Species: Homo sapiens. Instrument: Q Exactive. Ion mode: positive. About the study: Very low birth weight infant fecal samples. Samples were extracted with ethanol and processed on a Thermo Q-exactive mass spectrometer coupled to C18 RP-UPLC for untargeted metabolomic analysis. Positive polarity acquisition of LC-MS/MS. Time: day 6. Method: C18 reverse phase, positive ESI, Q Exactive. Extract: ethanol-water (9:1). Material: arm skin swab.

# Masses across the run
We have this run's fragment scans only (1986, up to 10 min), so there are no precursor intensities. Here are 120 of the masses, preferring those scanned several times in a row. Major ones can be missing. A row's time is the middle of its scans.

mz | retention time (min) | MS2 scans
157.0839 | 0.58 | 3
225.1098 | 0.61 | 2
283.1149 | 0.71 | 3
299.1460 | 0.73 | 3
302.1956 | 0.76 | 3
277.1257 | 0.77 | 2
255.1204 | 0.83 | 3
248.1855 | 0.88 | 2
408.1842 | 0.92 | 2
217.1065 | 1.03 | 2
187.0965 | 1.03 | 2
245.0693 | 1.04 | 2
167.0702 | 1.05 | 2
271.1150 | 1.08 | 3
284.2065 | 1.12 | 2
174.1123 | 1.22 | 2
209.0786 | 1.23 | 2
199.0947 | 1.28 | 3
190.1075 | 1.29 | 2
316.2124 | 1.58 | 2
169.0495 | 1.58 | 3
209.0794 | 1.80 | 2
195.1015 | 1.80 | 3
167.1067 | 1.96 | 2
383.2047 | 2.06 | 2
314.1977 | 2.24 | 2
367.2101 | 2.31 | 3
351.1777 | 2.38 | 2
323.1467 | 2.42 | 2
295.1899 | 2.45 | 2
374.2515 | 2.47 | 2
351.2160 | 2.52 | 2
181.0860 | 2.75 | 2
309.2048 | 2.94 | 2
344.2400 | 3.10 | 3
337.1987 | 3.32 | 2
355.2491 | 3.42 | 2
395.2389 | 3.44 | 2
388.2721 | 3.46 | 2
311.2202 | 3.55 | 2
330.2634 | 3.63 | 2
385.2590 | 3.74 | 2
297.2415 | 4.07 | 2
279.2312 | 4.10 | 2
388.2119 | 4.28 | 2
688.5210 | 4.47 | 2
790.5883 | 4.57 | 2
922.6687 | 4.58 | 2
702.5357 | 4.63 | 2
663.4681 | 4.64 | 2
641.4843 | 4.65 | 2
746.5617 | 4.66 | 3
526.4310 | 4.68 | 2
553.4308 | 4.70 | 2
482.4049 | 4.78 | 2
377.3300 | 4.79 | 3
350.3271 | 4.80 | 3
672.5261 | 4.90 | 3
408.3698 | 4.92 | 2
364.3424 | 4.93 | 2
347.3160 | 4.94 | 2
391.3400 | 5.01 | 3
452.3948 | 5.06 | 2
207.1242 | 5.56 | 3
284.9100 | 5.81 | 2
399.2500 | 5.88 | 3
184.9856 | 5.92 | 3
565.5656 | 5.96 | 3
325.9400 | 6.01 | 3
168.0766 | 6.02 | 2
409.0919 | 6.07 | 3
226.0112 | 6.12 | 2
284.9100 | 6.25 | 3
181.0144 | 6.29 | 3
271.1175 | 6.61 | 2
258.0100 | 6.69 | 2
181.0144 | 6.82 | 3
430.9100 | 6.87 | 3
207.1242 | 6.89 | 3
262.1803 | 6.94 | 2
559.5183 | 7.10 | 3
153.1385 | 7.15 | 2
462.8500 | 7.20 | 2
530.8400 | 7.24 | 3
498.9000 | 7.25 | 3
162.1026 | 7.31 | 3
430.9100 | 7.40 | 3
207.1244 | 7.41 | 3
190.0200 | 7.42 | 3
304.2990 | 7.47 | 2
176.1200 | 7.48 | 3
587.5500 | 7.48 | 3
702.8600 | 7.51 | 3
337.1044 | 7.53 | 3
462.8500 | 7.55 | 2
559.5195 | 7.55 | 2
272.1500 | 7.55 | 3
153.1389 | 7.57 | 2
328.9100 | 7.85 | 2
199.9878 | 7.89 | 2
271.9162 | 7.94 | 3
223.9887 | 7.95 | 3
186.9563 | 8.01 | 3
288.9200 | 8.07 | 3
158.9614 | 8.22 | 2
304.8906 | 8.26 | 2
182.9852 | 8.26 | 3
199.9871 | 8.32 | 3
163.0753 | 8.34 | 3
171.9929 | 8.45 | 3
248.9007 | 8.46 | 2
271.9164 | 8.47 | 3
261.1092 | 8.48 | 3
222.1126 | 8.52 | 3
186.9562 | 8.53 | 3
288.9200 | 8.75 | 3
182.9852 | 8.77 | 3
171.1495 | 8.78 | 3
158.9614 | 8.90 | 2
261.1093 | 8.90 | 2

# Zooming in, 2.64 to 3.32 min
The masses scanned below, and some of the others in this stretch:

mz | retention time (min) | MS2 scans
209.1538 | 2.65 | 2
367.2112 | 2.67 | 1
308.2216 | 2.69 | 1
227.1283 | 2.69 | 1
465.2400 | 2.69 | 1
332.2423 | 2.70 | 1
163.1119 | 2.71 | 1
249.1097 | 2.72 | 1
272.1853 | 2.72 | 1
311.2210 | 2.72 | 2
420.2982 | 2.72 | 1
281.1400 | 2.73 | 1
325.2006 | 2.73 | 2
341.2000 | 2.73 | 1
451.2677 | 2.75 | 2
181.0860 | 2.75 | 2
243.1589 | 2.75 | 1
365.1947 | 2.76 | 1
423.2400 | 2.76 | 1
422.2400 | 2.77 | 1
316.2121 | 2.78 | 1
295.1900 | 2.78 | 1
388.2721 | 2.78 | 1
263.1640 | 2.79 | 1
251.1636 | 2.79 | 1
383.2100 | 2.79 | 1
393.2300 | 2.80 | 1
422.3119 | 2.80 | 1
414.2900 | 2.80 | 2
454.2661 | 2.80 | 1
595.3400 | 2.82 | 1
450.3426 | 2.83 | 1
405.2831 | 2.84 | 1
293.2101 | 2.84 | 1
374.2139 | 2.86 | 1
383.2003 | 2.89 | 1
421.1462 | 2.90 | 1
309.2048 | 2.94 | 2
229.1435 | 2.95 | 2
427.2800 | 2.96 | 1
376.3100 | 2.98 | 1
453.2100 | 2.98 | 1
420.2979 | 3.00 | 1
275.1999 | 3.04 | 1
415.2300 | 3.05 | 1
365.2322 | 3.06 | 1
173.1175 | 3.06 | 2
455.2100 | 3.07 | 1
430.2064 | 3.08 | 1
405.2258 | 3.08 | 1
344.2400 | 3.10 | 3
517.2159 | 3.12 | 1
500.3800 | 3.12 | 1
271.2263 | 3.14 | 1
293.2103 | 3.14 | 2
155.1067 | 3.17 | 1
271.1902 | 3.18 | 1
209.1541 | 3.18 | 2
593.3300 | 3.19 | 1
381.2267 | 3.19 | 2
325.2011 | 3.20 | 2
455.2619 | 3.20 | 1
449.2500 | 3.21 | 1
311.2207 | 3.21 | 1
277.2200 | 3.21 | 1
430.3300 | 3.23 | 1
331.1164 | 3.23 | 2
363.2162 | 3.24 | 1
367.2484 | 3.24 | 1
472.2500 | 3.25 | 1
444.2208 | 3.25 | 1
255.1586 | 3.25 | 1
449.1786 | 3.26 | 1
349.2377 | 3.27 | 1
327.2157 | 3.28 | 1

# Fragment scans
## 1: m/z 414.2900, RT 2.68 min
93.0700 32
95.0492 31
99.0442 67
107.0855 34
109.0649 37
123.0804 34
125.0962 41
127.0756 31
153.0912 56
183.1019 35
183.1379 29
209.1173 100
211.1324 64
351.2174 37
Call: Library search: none. No formula scored well. By mass alone: 107.0855 C8H11+, 93.0700 C7H9+.

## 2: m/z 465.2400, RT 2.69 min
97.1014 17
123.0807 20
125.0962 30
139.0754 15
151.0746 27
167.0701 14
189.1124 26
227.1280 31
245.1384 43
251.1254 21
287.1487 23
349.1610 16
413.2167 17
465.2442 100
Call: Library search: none. No formula scored well. By mass alone: 97.1014 C7H13+.

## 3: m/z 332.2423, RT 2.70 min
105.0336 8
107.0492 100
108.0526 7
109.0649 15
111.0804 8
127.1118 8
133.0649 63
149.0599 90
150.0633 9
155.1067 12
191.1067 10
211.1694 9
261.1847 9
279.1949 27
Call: Likely formula C17H30O5 ([M+NH4]+, ion C17H34NO5+). (p = 0.75).
Assigned peaks: 279.1949 C17H27O3+ (2 H2O + NH3 lost) | 261.1847 C17H25O2+ | 211.1694 C13H23O2+ (C4H11NO3 lost) | 155.1067 C9H15O2+ (C8H19NO3 lost) | 149.0599 C9H9O2+ | 133.0649 C9H9O+ | 127.1118 C8H15O+ | 111.0804 C7H11O+ | 109.0649 C7H9O+ | 107.0492 C7H7O+ | 105.0336 C7H5O+

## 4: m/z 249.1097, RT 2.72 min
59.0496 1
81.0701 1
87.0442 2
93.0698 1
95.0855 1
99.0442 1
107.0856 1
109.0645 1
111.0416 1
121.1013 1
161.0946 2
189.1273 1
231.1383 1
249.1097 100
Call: Likely formula C12H18O4 ([M+Na]+, ion C12H18NaO4+). (p = 0.88).
Assigned peaks: 249.1097 precursor | 161.0946 C9H14NaO+ (C3H4O3 lost) | 121.1013 C9H13+ (C3H5NaO4 lost) | 111.0416 C4H8NaO2+ (C8H10O2 lost) | 109.0645 C7H9O+ (C5H9NaO3 lost) | 107.0856 C8H11+ (C4H7NaO4 lost) | 99.0442 C5H7O2+ (C7H11NaO2 lost) | 95.0855 C7H11+ (C5H7NaO4 lost) | 93.0698 C7H9+ (C5H9NaO4 lost) | 87.0442 C4H7O2+ (C8H11NaO2 lost) | 81.0701 C6H9+ (C6H9NaO4 lost) | 59.0496 C3H7O+ (C9H11NaO3 lost)

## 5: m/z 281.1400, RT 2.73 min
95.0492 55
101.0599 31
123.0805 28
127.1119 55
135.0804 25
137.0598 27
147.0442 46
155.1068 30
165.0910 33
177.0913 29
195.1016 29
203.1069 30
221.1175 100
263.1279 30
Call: Likely formula C15H20O5 ([M+H]+, ion C15H21O5+). (p = 0.76).
Assigned peaks: 263.1279 C15H19O4+ (H2O lost) | 221.1175 C13H17O3+ (C2H4O2 lost) | 203.1069 C13H15O2+ (C2H6O3 lost) | 195.1016 C11H15O3+ (C4H6O2 lost) | 177.0913 C11H13O2+ (C4H8O3 lost) | 165.0910 C10H13O2+ (C5H8O3 lost) | 155.1068 C9H15O2+ (C6H6O3 lost) | 147.0442 C9H7O2+ (C6H14O3 lost) | 137.0598 C8H9O2+ (C7H12O3 lost) | 135.0804 C9H11O+ (C6H10O4 lost) | 127.1119 C8H15O+ (C7H6O4 lost) | 123.0805 C8H11O+ (C7H10O4 lost) | 101.0599 C5H9O2+ (C10H12O3 lost) | 95.0492 C6H7O+ (C9H14O4 lost)
Ranked candidates for C15H20O5 [M+H]+: Phaseic acid, CC(C=CC1(O)C2(C)COC1(C)CC(=O)C2)=CC(=O)O (0.31) | none of these (0.69)

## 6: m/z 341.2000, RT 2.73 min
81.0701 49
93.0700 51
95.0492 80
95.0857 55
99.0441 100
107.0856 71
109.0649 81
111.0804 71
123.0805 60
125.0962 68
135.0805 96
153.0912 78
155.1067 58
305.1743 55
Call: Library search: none. No formula scored well. By mass alone: 107.0856 C8H11+, 95.0857 C7H11+, 93.0700 C7H9+, 81.0701 C6H9+.

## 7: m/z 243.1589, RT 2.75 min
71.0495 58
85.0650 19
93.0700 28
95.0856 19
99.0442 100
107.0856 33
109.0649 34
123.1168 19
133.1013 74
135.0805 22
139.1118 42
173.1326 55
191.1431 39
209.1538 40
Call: Likely formula C13H22O4 ([M+H]+, ion C13H23O4+). (p = 0.90).
Assigned peaks: 139.1118 C9H15O+ (C4H8O3 lost) | 133.1013 C10H13+ | 123.1168 C9H15+ (C4H8O4 lost) | 109.0649 C7H9O+ (C6H14O3 lost) | 107.0856 C8H11+ (C5H12O4 lost) | 99.0442 C5H7O2+ (C8H16O2 lost) | 95.0856 C7H11+ (C6H12O4 lost) | 93.0700 C7H9+ (C6H14O4 lost) | 85.0650 C5H9O+ (C8H14O3 lost) | 71.0495 C4H7O+ (C9H16O3 lost)

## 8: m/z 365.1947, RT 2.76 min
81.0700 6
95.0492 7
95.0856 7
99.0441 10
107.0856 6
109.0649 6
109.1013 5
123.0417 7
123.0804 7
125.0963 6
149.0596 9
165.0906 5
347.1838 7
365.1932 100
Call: Composition C20H29O6+; not identified further. A better scan would help confirm this. (p = 0.94).
Assigned peaks: 365.1932 precursor | 347.1838 C20H27O5+ (H2O lost) | 165.0906 C10H13O2+ | 149.0596 C9H9O2+ | 125.0963 C8H13O+ | 123.0804 C8H11O+ | 109.1013 C8H13+ | 109.0649 C7H9O+ | 107.0856 C8H11+ | 99.0441 C5H7O2+ | 95.0856 C7H11+ | 95.0492 C6H7O+ | 81.0700 C6H9+

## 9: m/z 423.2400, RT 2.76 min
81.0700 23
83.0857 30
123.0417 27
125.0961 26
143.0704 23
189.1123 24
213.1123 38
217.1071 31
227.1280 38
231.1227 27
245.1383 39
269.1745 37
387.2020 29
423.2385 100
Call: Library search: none. No formula scored well. By mass alone: 83.0857 C6H11+, 81.0700 C6H9+.

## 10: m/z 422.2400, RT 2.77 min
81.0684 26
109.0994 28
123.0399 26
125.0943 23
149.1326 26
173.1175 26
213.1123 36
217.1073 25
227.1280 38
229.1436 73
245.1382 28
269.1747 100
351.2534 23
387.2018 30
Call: Tentative composition C19H36NO9+.
Assigned peaks: 387.2018 C19H31O8+ (H2O + NH3 lost) | 269.1747 C15H25O4+ (C4H11NO5 lost) | 245.1382 C12H21O5+ (C7H15NO4 lost) | 229.1436 C12H21O4+ (C7H15NO5 lost) | 227.1280 C12H19O4+ (C7H17NO5 lost) | 217.1073 C10H17O5+ | 213.1123 C11H17O4+ | 173.1175 C9H17O3+ | 149.1326 C11H17+

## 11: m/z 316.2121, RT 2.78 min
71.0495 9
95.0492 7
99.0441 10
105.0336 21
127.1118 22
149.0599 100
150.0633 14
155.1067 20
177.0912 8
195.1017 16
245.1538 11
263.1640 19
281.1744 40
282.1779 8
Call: Likely formula C16H26O5 ([M+NH4]+, ion C16H30NO5+). (p = 0.78).
Assigned peaks: 281.1744 C16H25O4+ (H2O + NH3 lost) | 263.1640 C16H23O3+ (2 H2O + NH3 lost) | 245.1538 C16H21O2+ | 155.1067 C9H15O2+ (C7H15NO3 lost) | 149.0599 C9H9O2+ | 127.1118 C8H15O+ (C8H15NO4 lost) | 105.0336 C7H5O+ | 99.0441 C5H7O2+ | 95.0492 C6H7O+ | 71.0495 C4H7O+

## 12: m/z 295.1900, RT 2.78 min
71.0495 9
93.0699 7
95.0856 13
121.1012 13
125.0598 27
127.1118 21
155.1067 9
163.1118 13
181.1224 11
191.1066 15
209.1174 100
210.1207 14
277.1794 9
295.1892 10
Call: Likely formula C17H26O4 ([M+H]+, ion C17H27O4+). (p = 0.88).
Assigned peaks: 295.1892 precursor | 277.1794 C17H25O3+ (H2O lost) | 209.1174 C12H17O3+ (C5H10O lost) | 191.1066 C12H15O2+ (C5H12O2 lost) | 181.1224 C11H17O2+ (C6H10O2 lost) | 163.1118 C11H15O+ (C6H12O3 lost) | 155.1067 C9H15O2+ (C8H12O2 lost) | 127.1118 C8H15O+ (C9H12O3 lost) | 125.0598 C7H9O2+ (C10H18O2 lost) | 121.1012 C9H13+ (C8H14O4 lost) | 95.0856 C7H11+ | 93.0699 C7H9+ | 71.0495 C4H7O+

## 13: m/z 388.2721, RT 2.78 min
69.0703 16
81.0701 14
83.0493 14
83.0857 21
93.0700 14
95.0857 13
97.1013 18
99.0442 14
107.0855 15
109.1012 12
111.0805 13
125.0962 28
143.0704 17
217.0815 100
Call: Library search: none. No formula scored well. By mass alone: 109.1012 C8H13+, 107.0855 C8H11+, 97.1013 C7H13+, 95.0857 C7H11+, 93.0700 C7H9+, 83.0857 C6H11+, 81.0701 C6H9+, 69.0703 C5H9+.

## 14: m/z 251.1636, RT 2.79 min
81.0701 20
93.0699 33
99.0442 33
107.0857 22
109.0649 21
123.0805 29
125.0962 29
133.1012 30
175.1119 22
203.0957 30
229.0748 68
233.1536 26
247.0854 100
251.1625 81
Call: Likely formula C15H22O3 ([M+H]+, ion C15H23O3+). (p = 0.92).
Assigned peaks: 251.1625 precursor | 233.1536 C15H21O2+ (H2O lost) | 175.1119 C12H15O+ (C3H8O2 lost) | 133.1012 C10H13+ (C5H10O3 lost) | 125.0962 C8H13O+ (C7H10O2 lost) | 123.0805 C8H11O+ (C7H12O2 lost) | 109.0649 C7H9O+ (C8H14O2 lost) | 107.0857 C8H11+ (C7H12O3 lost) | 99.0442 C5H7O2+ (C10H16O lost) | 93.0699 C7H9+ (C8H14O3 lost) | 81.0701 C6H9+ (C9H14O3 lost)
Ranked candidates for C15H22O3 [M+H]+: 2-cis,4-trans-xanthoxin, CC(C=CC12OC1(C)CC(O)CC2(C)C)=CC=O (0.20) | none of these (0.80)

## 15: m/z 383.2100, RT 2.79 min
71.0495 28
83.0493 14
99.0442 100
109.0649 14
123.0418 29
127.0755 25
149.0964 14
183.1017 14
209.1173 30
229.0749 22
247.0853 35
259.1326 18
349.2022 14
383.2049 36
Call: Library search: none. No formula scored well. By mass alone: 71.0495 C4H7O+.

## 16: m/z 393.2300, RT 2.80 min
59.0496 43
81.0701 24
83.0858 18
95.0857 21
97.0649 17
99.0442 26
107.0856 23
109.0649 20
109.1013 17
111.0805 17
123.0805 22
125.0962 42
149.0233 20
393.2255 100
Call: Tentative composition C22H33O6+. A better scan would help confirm this. (p = 0.58).
Assigned peaks: 393.2255 precursor | 149.0233 C8H5O3+ | 125.0962 C8H13O+ | 123.0805 C8H11O+ | 111.0805 C7H11O+ | 109.1013 C8H13+ | 109.0649 C7H9O+ | 107.0856 C8H11+ | 99.0442 C5H7O2+ | 97.0649 C6H9O+ | 95.0857 C7H11+ | 83.0858 C6H11+ | 81.0701 C6H9+ | 59.0496 C3H7O+

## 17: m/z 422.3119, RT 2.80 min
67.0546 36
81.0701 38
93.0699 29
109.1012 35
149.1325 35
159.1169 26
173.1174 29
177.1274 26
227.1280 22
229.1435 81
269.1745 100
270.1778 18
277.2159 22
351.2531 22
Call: Composition C21H44NO7+; not identified further. (p = 0.97). Likely class: Fatty Acyls.
Assigned peaks: 351.2531 C21H35O4+ | 277.2159 C18H29O2+ | 229.1435 C12H21O4+ | 227.1280 C12H19O4+ | 177.1274 C12H17O+ | 173.1174 C9H17O3+ | 159.1169 C12H15+ | 149.1325 C11H17+ | 109.1012 C8H13+ | 93.0699 C7H9+ | 81.0701 C6H9+ | 67.0546 C5H7+

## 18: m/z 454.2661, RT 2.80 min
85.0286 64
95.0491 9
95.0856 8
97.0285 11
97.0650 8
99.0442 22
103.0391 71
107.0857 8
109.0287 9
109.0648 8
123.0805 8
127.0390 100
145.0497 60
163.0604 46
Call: Likely formula C20H36O10 ([M+NH4]+, ion C20H40NO10+). A better scan would help confirm this. (p = 0.70).
Assigned peaks: 163.0604 C6H11O5+ | 145.0497 C6H9O4+ | 127.0390 C6H7O3+ | 123.0805 C8H11O+ | 109.0648 C7H9O+ | 109.0287 C6H5O2+ | 107.0857 C8H11+ | 103.0391 C4H7O3+ | 99.0442 C5H7O2+ | 97.0650 C6H9O+ | 97.0285 C5H5O2+ | 95.0856 C7H11+ | 95.0491 C6H7O+ | 85.0286 C4H5O2+

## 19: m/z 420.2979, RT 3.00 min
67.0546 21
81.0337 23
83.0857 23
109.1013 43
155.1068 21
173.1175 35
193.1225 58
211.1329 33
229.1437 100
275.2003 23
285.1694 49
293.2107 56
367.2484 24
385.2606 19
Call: Likely formula C21H38O7 ([M+NH4]+, ion C21H42NO7+). (p = 0.99). Likely class: Fatty Acyls.
Assigned peaks: 385.2606 C21H37O6+ (H2O + NH3 lost) | 367.2484 C21H35O5+ (2 H2O + NH3 lost) | 293.2107 C18H29O3+ | 275.2003 C18H27O2+ | 229.1437 C12H21O4+ (C9H21NO3 lost) | 211.1329 C12H19O3+ | 193.1225 C12H17O2+ | 173.1175 C9H17O3+ | 155.1068 C9H15O2+ | 109.1013 C8H13+ | 83.0857 C6H11+ | 81.0337 C5H5O+ | 67.0546 C5H7+

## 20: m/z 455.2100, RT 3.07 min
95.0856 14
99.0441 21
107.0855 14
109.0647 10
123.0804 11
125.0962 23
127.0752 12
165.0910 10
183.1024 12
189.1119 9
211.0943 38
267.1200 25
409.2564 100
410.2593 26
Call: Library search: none. No formula scored well. By mass alone: 107.0855 C8H11+, 95.0856 C7H11+.

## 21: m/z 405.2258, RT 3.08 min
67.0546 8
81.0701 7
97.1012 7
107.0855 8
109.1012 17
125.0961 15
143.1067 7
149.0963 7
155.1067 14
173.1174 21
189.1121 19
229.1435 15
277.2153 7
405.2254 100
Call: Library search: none. Formula candidates: C23H33O6+, score 0.35. By mass alone: 109.1012 C8H13+, 107.0855 C8H11+, 97.1012 C7H13+, 81.0701 C6H9+, 67.0546 C5H7+.

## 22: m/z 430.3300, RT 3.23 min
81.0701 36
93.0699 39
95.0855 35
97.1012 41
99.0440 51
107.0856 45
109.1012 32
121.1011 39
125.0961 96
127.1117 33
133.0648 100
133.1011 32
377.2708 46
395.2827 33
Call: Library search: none. Formula candidates: C27H44NO3+, score 0.63. Top candidate: [M+H]+ of C27H43NO3. Under C27H44NO3+: peaks explained: 133.1011 C10H13+, 133.0648 C9H9O+, 127.1117 C8H15O+, 125.0961 C8H13O+, 121.1011 C9H13+, 109.1012 C8H13+, 107.0856 C8H11+, 99.0440 C5H7O2+, 97.1012 C7H13+, 95.0855 C7H11+, 93.0699 C7H9+, 81.0701 C6H9+.

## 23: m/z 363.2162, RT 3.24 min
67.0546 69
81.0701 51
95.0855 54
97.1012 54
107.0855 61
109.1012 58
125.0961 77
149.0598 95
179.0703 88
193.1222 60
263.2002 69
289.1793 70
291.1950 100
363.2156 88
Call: Likely formula C21H30O5 ([M+H]+, ion C21H31O5+). (p = 0.90).
Assigned peaks: 363.2156 precursor | 291.1950 C18H27O3+ (C3H4O2 lost) | 289.1793 C18H25O3+ (C3H6O2 lost) | 263.2002 C17H27O2+ (C4H4O3 lost) | 193.1222 C12H17O2+ (C9H14O3 lost) | 179.0703 C10H11O3+ (C11H20O2 lost) | 149.0598 C9H9O2+ | 125.0961 C8H13O+ | 109.1012 C8H13+ | 107.0855 C8H11+ | 97.1012 C7H13+ | 95.0855 C7H11+ | 81.0701 C6H9+ | 67.0546 C5H7+

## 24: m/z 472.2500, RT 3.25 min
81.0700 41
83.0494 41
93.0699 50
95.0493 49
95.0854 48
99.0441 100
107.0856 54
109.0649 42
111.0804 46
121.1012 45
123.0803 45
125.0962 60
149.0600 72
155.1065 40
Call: Tentative composition C21H39NNaO9+. Another ion of the same compound would help confirm this. (p = 0.66).
Assigned peaks: 155.1065 C9H15O2+ | 149.0600 C9H9O2+ | 125.0962 C8H13O+ | 123.0803 C8H11O+ | 121.1012 C9H13+ | 111.0804 C7H11O+ | 109.0649 C7H9O+ | 107.0856 C8H11+ | 99.0441 C5H7O2+ | 95.0854 C7H11+ | 95.0493 C6H7O+ | 93.0699 C7H9+ | 83.0494 C5H7O+ | 81.0700 C6H9+

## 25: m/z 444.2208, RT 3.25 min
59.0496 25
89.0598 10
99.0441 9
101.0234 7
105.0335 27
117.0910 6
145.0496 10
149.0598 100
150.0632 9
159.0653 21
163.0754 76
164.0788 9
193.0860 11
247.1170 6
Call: Likely formula C21H30O9 ([M+NH4]+, ion C21H34NO9+). (p = 0.85).
Assigned peaks: 247.1170 C11H19O6+ (C10H15NO3 lost) | 193.0860 C11H13O3+ | 163.0754 C10H11O2+ | 159.0653 C7H11O4+ | 149.0598 C9H9O2+ | 145.0496 C6H9O4+ | 117.0910 C6H13O2+ | 105.0335 C7H5O+ | 101.0234 C4H5O3+ | 99.0441 C5H7O2+ | 89.0598 C4H9O2+ | 59.0496 C3H7O+

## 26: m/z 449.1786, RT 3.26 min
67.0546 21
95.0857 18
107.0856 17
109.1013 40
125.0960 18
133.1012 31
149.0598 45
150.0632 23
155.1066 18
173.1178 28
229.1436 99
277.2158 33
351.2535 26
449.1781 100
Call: Appears at about the same time as scan 25, and together they fit one molecule, C21H30O9, as [M+NH4]+ there and [M+Na]+ here. The ion is then C21H30NaO9+.
Assigned peaks: 449.1781 precursor | 229.1436 C12H21O4+ | 173.1178 C9H17O3+ | 155.1066 C9H15O2+ | 149.0598 C9H9O2+ | 133.1012 C10H13+ | 125.0960 C8H13O+ | 109.1013 C8H13+ | 107.0856 C8H11+ | 95.0857 C7H11+ | 67.0546 C5H7+

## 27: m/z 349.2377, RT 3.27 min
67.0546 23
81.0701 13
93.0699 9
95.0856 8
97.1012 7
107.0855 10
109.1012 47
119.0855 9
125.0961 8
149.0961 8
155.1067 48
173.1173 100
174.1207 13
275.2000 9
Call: Composition C21H33O4+; not identified further. A better scan would help confirm this. (p = 0.96).
Assigned peaks: 275.2000 C18H27O2+ (C3H6O2 lost) | 173.1173 C9H17O3+ (C12H16O lost) | 155.1067 C9H15O2+ (C12H18O2 lost) | 149.0961 C10H13O+ | 125.0961 C8H13O+ | 119.0855 C9H11+ | 109.1012 C8H13+ | 107.0855 C8H11+ | 97.1012 C7H13+ | 95.0856 C7H11+ | 93.0699 C7H9+ | 81.0701 C6H9+ | 67.0546 C5H7+

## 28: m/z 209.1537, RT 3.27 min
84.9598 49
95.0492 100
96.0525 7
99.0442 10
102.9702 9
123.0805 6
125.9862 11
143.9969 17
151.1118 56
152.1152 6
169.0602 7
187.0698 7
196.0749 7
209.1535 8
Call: Likely formula C13H20O2 ([M+H]+, ion C13H21O2+). (p = 0.82).
Assigned peaks: 209.1535 precursor | 151.1118 C10H15O+ (C3H6O lost) | 123.0805 C8H11O+ (C5H10O lost) | 99.0442 C5H7O2+ (C8H14 lost) | 95.0492 C6H7O+ (C7H14O lost)

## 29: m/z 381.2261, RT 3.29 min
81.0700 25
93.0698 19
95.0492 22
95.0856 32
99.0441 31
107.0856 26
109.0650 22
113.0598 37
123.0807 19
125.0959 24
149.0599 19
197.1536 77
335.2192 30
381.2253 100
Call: Tentatively the lipid MG 18:5;O2 (C21H32O6, [M+H]+). A better scan would help confirm this. (p = 0.71).
Assigned peaks: 381.2253 precursor | 197.1536 C12H21O2+ (C9H12O4 lost) | 149.0599 C9H9O2+ | 125.0959 C8H13O+ | 123.0807 C8H11O+ | 113.0598 C6H9O2+ | 109.0650 C7H9O+ | 107.0856 C8H11+ | 99.0441 C5H7O2+ | 95.0856 C7H11+ | 95.0492 C6H7O+ | 93.0698 C7H9+ | 81.0700 C6H9+

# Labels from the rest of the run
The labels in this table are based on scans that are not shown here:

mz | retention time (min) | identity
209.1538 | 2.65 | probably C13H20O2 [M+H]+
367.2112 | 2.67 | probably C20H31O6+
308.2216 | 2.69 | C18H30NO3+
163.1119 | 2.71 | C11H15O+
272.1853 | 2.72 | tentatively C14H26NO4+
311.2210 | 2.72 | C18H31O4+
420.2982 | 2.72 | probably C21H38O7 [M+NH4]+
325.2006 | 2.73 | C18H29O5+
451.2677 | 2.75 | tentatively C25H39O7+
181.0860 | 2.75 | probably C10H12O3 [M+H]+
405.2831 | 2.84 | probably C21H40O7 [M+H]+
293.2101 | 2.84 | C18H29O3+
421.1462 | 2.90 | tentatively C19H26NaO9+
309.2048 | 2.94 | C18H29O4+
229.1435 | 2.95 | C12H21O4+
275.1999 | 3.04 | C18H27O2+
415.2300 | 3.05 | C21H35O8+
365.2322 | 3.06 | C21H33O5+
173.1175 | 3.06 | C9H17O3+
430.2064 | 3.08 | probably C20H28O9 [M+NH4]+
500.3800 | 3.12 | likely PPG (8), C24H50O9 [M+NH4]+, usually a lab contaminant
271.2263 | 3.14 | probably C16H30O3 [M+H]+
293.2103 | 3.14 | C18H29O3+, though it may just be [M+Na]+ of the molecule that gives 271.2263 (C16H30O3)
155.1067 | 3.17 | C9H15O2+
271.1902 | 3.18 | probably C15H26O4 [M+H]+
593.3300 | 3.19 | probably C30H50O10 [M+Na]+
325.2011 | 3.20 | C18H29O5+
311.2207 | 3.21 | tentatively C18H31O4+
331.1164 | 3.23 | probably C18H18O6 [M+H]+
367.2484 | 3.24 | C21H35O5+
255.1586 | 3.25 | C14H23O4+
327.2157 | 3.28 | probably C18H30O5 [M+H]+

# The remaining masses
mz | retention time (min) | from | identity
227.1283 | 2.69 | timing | probably [M+H]+ of the molecule that gives 249.1097 (C12H18O4)
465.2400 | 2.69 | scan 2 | unknown
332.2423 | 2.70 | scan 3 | probably C17H30O5 [M+NH4]+
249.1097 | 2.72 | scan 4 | probably C12H18O4 [M+Na]+
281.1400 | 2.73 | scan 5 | probably C15H20O5 [M+H]+
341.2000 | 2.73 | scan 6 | unknown
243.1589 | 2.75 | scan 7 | probably C13H22O4 [M+H]+
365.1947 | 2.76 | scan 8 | probably C20H29O6+
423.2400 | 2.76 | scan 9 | unknown
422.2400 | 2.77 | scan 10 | tentatively C19H36NO9+
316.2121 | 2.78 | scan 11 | probably C16H26O5 [M+NH4]+
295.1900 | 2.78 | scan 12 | probably C17H26O4 [M+H]+
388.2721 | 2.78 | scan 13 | unknown
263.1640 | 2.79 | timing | probably [M+H-2H2O]+ of the molecule that gives 316.2121 (C16H26O5)
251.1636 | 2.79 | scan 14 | probably C15H22O3 [M+H]+
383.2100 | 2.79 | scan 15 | unknown
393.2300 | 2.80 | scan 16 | tentatively C22H33O6+
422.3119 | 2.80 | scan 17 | C21H44NO7+
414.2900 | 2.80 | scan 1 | unknown
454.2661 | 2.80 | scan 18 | probably C20H36O10 [M+NH4]+
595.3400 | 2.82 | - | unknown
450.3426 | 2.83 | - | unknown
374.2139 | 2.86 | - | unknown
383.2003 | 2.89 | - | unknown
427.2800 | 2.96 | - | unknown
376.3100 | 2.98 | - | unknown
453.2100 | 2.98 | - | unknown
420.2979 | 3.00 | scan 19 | probably C21H38O7 [M+NH4]+
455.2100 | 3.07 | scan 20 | unknown
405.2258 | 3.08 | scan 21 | unknown
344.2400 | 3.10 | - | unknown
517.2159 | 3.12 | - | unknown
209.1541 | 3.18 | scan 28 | probably C13H20O2 [M+H]+
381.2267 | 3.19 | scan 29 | tentatively MG 18:5;O2, C21H32O6 [M+H]+
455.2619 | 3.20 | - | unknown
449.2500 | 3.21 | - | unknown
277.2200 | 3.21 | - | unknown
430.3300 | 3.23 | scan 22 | unknown
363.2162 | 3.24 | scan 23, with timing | probably [M+H-H2O]+ of the molecule that gives 381.2267 (tentatively MG 18:5;O2)
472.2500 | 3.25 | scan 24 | tentatively C21H39NNaO9+
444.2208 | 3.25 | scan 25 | probably C21H30O9 [M+NH4]+
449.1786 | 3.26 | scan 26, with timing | probably [M+Na]+ of the molecule that gives 444.2208 (C21H30O9)
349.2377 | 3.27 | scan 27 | probably C21H33O4+

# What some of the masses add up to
- At 2.72 min, 2 masses probably come from one molecule, C12H18O4: 249.1097 [M+Na]+ and 227.1283 [M+H]+.
- At 2.78 min, 2 masses probably come from one molecule, C16H26O5: 316.2121 [M+NH4]+ and 263.1640 [M+H-2H2O]+.
- At 3.19 min, 2 masses probably come from one molecule, tentatively MG 18:5;O2 (C21H32O6): 381.2267 [M+H]+ and 363.2162 [M+H-H2O]+.
- At 3.25 min, 2 masses probably come from one molecule, C21H30O9: 444.2208 [M+NH4]+ and 449.1786 [M+Na]+.